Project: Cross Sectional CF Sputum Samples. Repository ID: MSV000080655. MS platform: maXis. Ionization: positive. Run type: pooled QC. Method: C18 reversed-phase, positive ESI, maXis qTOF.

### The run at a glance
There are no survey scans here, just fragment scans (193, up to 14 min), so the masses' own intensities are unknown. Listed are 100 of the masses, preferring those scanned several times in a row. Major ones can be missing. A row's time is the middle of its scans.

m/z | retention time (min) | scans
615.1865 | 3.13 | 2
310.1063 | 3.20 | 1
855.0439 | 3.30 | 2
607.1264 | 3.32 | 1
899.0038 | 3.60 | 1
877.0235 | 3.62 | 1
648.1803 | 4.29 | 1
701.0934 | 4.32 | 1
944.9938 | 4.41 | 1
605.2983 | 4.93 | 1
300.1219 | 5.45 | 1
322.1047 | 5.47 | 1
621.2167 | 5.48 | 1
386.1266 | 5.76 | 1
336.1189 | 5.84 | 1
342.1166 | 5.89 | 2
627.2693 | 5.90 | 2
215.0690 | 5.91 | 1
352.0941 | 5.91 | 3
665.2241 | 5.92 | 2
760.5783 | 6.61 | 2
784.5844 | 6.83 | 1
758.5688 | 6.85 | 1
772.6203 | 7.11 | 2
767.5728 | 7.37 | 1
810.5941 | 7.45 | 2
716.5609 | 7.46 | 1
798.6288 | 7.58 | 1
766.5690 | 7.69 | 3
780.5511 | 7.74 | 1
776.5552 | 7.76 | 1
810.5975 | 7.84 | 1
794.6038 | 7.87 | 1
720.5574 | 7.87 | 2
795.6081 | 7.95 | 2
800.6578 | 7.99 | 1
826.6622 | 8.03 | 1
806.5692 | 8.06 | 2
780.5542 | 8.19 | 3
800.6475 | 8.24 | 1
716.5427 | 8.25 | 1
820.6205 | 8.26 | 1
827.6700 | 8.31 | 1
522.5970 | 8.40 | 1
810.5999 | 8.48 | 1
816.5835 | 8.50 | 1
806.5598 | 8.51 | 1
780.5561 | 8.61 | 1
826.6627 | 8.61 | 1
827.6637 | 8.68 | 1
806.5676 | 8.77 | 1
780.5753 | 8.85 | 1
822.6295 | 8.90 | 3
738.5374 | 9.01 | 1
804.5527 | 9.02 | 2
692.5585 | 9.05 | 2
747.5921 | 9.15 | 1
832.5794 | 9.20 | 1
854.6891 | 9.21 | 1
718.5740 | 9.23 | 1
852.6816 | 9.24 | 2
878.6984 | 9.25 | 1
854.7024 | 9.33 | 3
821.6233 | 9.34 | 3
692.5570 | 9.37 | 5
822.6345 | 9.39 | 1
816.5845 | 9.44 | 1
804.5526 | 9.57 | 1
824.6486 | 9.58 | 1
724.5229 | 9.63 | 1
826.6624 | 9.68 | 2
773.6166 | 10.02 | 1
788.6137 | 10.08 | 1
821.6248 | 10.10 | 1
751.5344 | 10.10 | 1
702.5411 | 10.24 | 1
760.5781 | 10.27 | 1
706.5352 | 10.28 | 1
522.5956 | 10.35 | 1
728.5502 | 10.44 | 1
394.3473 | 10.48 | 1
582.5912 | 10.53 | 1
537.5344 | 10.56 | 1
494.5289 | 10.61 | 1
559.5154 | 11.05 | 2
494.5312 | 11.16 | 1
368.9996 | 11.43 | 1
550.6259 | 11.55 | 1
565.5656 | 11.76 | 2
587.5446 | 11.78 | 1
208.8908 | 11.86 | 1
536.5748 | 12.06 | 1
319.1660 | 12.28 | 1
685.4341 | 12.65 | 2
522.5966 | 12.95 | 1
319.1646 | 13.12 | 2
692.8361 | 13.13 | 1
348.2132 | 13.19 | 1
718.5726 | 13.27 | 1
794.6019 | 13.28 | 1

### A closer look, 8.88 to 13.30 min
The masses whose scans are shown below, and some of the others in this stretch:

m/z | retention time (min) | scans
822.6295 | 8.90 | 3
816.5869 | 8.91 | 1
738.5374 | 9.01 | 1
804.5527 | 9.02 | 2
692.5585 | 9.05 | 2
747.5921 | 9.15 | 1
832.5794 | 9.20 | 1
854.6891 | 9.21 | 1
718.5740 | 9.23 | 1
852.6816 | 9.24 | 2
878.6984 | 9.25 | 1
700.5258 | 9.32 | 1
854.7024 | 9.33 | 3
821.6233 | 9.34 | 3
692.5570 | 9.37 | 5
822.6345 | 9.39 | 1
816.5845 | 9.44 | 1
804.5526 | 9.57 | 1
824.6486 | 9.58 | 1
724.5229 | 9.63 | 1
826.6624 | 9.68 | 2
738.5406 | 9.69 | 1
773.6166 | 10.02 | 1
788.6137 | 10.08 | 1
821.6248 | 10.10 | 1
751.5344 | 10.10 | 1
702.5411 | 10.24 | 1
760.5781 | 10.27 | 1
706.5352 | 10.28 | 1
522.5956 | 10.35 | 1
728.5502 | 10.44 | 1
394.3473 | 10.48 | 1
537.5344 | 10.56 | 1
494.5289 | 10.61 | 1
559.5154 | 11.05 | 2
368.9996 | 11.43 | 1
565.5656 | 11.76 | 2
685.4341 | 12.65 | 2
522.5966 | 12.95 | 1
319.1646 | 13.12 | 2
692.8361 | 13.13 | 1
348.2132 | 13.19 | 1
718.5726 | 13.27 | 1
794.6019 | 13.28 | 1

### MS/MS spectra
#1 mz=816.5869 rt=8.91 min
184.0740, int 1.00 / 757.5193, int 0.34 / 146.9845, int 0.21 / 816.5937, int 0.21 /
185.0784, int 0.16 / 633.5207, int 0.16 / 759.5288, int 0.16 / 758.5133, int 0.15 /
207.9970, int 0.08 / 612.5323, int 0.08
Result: A weak lead: PC O-40:8, C48H82NO7P, [M+H]+. Confidence 0.57.
Peaks:
- 146.9845 = C4H4O4P+
- 757.5193 = C45H74O7P+
- 758.5133 = C44H73NO7P+
- 759.5288 = C45H76O7P+
- 816.5937 = C48H83NO7P+ (precursor)

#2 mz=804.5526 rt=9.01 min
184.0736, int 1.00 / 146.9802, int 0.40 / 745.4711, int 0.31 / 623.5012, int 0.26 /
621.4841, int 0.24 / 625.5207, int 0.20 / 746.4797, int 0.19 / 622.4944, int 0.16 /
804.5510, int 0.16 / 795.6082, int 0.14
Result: Likely formula C46H78NO8P ([M+H]+, ion C46H79NO8P+). Confidence 0.78. Class: Glycerophospholipids.
Peaks:
- 746.4797 = C42H69NO8P+
- 804.5510 = C46H79NO8P+ (precursor)

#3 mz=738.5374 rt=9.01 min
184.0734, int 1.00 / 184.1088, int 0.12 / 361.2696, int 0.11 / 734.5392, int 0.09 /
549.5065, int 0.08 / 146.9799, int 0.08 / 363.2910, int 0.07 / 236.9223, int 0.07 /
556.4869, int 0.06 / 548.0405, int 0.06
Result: Ion formula probably C42H77NO7P+. A better scan would help confirm this. Confidence 0.62.
Peaks:
- 184.1088 = C6H19NO3P+
- 363.2910 = C23H39O3+
- 549.5065 = C39H65O+

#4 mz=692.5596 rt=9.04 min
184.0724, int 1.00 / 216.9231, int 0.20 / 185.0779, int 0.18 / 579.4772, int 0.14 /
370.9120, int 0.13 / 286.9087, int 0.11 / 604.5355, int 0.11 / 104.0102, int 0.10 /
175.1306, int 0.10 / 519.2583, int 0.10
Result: [M+H]+ of PC O-30:0, C38H78NO7P (rule-based lipid annotation). Only the total of carbons and double bonds is known.

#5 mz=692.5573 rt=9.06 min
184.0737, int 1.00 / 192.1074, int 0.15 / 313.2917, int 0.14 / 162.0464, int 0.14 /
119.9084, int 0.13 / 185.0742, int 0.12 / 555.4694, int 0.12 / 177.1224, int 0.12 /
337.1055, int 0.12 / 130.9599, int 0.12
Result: Lipid: PC O-30:0 (C38H78NO7P, [M+H]+).

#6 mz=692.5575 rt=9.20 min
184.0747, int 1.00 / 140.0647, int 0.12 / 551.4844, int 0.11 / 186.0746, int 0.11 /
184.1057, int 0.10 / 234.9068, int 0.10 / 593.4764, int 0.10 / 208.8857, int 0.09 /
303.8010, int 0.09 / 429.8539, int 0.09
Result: [M+H]+ of PC O-30:0, C38H78NO7P (rule-based lipid annotation).

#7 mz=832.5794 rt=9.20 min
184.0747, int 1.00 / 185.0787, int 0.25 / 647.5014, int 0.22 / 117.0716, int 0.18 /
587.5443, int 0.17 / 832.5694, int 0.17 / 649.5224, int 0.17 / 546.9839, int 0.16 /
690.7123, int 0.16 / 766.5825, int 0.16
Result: Fragments are those of a phosphatidylcholine. Mass fits PC 40:7, C48H82NO8P, as [M+H]+. Only the total of carbons and double bonds is known.

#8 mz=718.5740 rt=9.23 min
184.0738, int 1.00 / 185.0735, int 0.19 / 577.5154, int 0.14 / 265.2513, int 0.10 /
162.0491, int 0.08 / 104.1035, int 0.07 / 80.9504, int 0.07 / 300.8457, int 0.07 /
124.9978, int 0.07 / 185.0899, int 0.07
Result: [M+H]+ of PC O-32:1, C40H80NO7P (rule-based lipid annotation). Only the total of carbons and double bonds is known.
Peaks:
- 265.2513 = C18H33O+
- 577.5154 = C37H69O4+

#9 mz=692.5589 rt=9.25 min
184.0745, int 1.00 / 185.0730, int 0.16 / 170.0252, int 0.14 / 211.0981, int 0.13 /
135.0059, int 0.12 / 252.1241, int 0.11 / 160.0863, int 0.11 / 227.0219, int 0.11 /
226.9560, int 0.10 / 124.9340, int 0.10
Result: [M+H]+ of PC O-30:0, C38H78NO7P (rule-based lipid annotation).
Peaks:
- 252.1241 = C13H18NO4+

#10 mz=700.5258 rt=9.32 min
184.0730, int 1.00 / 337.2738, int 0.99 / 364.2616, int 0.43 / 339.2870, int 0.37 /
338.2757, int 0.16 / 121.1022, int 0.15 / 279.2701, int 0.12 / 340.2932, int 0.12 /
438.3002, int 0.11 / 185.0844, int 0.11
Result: The ion is C39H75NO7P+. Confidence 0.98. Class: Glycerophospholipids.
Peaks:
- 121.1022 = C9H13+
- 185.0844 = C12H11NO+•
- 279.2701 = C19H35O+
- 337.2738 = C21H37O3+
- 339.2870 = C21H39O3+
- 438.3002 = C21H45NO6P+

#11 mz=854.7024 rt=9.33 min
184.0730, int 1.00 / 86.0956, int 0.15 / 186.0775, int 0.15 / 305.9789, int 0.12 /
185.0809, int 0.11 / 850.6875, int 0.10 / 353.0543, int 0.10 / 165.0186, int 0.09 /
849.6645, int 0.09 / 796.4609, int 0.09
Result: Level 3: PC O-42:3 | C50H96NO7P | [M+H]+.
Peaks:
- 86.0956 = C5H12N+
- 165.0186 = C8H5O4+
- 185.0809 = C9H13O4+

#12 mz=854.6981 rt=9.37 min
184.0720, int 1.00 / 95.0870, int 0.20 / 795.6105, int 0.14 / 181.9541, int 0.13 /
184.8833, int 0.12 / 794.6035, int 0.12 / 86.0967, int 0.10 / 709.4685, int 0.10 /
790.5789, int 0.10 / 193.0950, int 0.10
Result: [M+H]+ of PC O-42:3, C50H96NO7P (rule-based lipid annotation). Sum composition; the individual chains are not resolved.
Peaks:
- 86.0967 = C5H12N+

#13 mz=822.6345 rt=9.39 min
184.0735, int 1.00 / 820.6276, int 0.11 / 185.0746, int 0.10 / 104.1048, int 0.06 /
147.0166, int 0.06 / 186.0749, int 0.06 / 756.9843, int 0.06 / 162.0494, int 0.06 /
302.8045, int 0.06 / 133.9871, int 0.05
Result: Lipid: PC O-40:5 (C48H88NO7P, [M+H]+).
Peaks:
- 186.0749 = C8H12NO4+

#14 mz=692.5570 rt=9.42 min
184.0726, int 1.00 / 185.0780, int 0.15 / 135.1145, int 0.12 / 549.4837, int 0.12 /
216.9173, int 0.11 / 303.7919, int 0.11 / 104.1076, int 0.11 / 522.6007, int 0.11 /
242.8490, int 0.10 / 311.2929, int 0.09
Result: Lipid: PC O-30:0 (C38H78NO7P, [M+H]+).
Peaks:
- 104.1076 = C5H14NO+
- 311.2929 = C20H39O2+
- 522.6007 = C36H76N+
- 549.4837 = C35H65O4+

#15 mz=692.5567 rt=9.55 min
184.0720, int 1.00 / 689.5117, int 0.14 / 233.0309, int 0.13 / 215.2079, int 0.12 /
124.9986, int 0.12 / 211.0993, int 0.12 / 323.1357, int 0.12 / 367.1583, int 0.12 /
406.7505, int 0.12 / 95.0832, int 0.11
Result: Level 3: PC O-30:0 | C38H78NO7P | [M+H]+.

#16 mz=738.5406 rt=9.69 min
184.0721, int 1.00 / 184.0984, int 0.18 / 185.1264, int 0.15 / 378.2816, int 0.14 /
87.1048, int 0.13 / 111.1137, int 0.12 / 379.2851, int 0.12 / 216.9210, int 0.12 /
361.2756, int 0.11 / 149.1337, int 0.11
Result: Lipid: PC O-34:5 (C42H76NO7P, [M+H]+). Only the total of carbons and double bonds is known.
Peaks:
- 361.2756 = C23H37O3+
- 378.2816 = C26H36NO+
- 379.2851 = C23H39O4+

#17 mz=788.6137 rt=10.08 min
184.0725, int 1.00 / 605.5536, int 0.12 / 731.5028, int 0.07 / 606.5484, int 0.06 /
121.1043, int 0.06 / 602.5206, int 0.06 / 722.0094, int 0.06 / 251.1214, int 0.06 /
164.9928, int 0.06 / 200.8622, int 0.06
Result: Level 3: PC 36:1 | C44H86NO8P | [M+H]+.
Peaks:
- 606.5484 = C38H72NO4+

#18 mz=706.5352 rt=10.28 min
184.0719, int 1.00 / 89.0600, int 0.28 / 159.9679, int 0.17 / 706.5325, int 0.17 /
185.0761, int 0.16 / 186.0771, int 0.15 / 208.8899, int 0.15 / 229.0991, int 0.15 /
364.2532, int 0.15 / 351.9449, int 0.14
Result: phosphatidylcholine; PC 30:0; C38H76NO8P; [M+H]+.
Peaks:
- 229.0991 = C11H18O3P+
- 706.5325 = C38H77NO8P+ (precursor)

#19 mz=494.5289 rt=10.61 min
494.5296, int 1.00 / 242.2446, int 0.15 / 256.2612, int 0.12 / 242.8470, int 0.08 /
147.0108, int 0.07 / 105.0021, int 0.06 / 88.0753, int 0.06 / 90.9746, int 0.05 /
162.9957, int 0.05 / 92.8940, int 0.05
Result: By mass alone: 88.0753 C4H10NO+.

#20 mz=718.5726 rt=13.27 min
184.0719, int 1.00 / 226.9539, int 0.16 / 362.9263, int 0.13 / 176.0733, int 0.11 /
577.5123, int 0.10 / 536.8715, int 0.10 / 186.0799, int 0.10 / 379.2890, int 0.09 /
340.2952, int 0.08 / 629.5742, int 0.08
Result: Level 3: PC O-32:1 | C40H80NO7P | [M+H]+.

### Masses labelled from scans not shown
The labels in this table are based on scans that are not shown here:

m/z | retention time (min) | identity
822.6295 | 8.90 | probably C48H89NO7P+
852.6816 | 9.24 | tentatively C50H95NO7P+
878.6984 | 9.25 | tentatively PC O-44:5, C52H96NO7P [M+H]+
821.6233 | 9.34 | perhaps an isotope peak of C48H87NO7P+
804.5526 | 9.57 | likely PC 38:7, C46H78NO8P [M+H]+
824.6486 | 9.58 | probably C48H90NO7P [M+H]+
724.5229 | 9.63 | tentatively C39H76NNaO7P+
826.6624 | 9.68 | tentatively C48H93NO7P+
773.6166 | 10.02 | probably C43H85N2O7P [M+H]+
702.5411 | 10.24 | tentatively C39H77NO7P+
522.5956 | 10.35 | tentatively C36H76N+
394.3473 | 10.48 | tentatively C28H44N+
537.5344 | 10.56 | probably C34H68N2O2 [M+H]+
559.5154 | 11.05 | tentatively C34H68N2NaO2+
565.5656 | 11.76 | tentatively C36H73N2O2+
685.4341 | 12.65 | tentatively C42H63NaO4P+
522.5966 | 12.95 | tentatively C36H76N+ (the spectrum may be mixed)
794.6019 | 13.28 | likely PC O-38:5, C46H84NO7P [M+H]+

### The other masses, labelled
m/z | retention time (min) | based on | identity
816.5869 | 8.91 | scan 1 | tentatively PC O-40:8, C48H82NO7P [M+H]+
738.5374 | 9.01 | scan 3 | tentatively C42H77NO7P+
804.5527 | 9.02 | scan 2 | probably C46H78NO8P [M+H]+
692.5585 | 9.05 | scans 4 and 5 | PC O-30:0, C38H78NO7P [M+H]+
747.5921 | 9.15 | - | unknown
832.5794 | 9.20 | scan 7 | PC 40:7, C48H82NO8P [M+H]+
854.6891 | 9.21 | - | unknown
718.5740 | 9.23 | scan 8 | PC O-32:1, C40H80NO7P [M+H]+
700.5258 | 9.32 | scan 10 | C39H75NO7P+
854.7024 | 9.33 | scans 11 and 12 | PC O-42:3, C50H96NO7P [M+H]+
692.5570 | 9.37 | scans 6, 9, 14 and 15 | PC O-30:0, C38H78NO7P [M+H]+
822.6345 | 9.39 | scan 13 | PC O-40:5, C48H88NO7P [M+H]+
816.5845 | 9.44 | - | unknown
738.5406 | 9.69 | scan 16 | PC O-34:5, C42H76NO7P [M+H]+
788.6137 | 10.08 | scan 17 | PC 36:1, C44H86NO8P [M+H]+
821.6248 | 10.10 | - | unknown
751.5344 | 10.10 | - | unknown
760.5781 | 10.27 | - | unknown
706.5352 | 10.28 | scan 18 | PC 30:0, C38H76NO8P [M+H]+
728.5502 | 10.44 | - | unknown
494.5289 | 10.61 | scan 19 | unknown
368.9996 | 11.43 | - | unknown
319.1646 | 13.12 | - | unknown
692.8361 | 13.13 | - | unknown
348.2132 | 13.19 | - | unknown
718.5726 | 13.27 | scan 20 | PC O-32:1, C40H80NO7P [M+H]+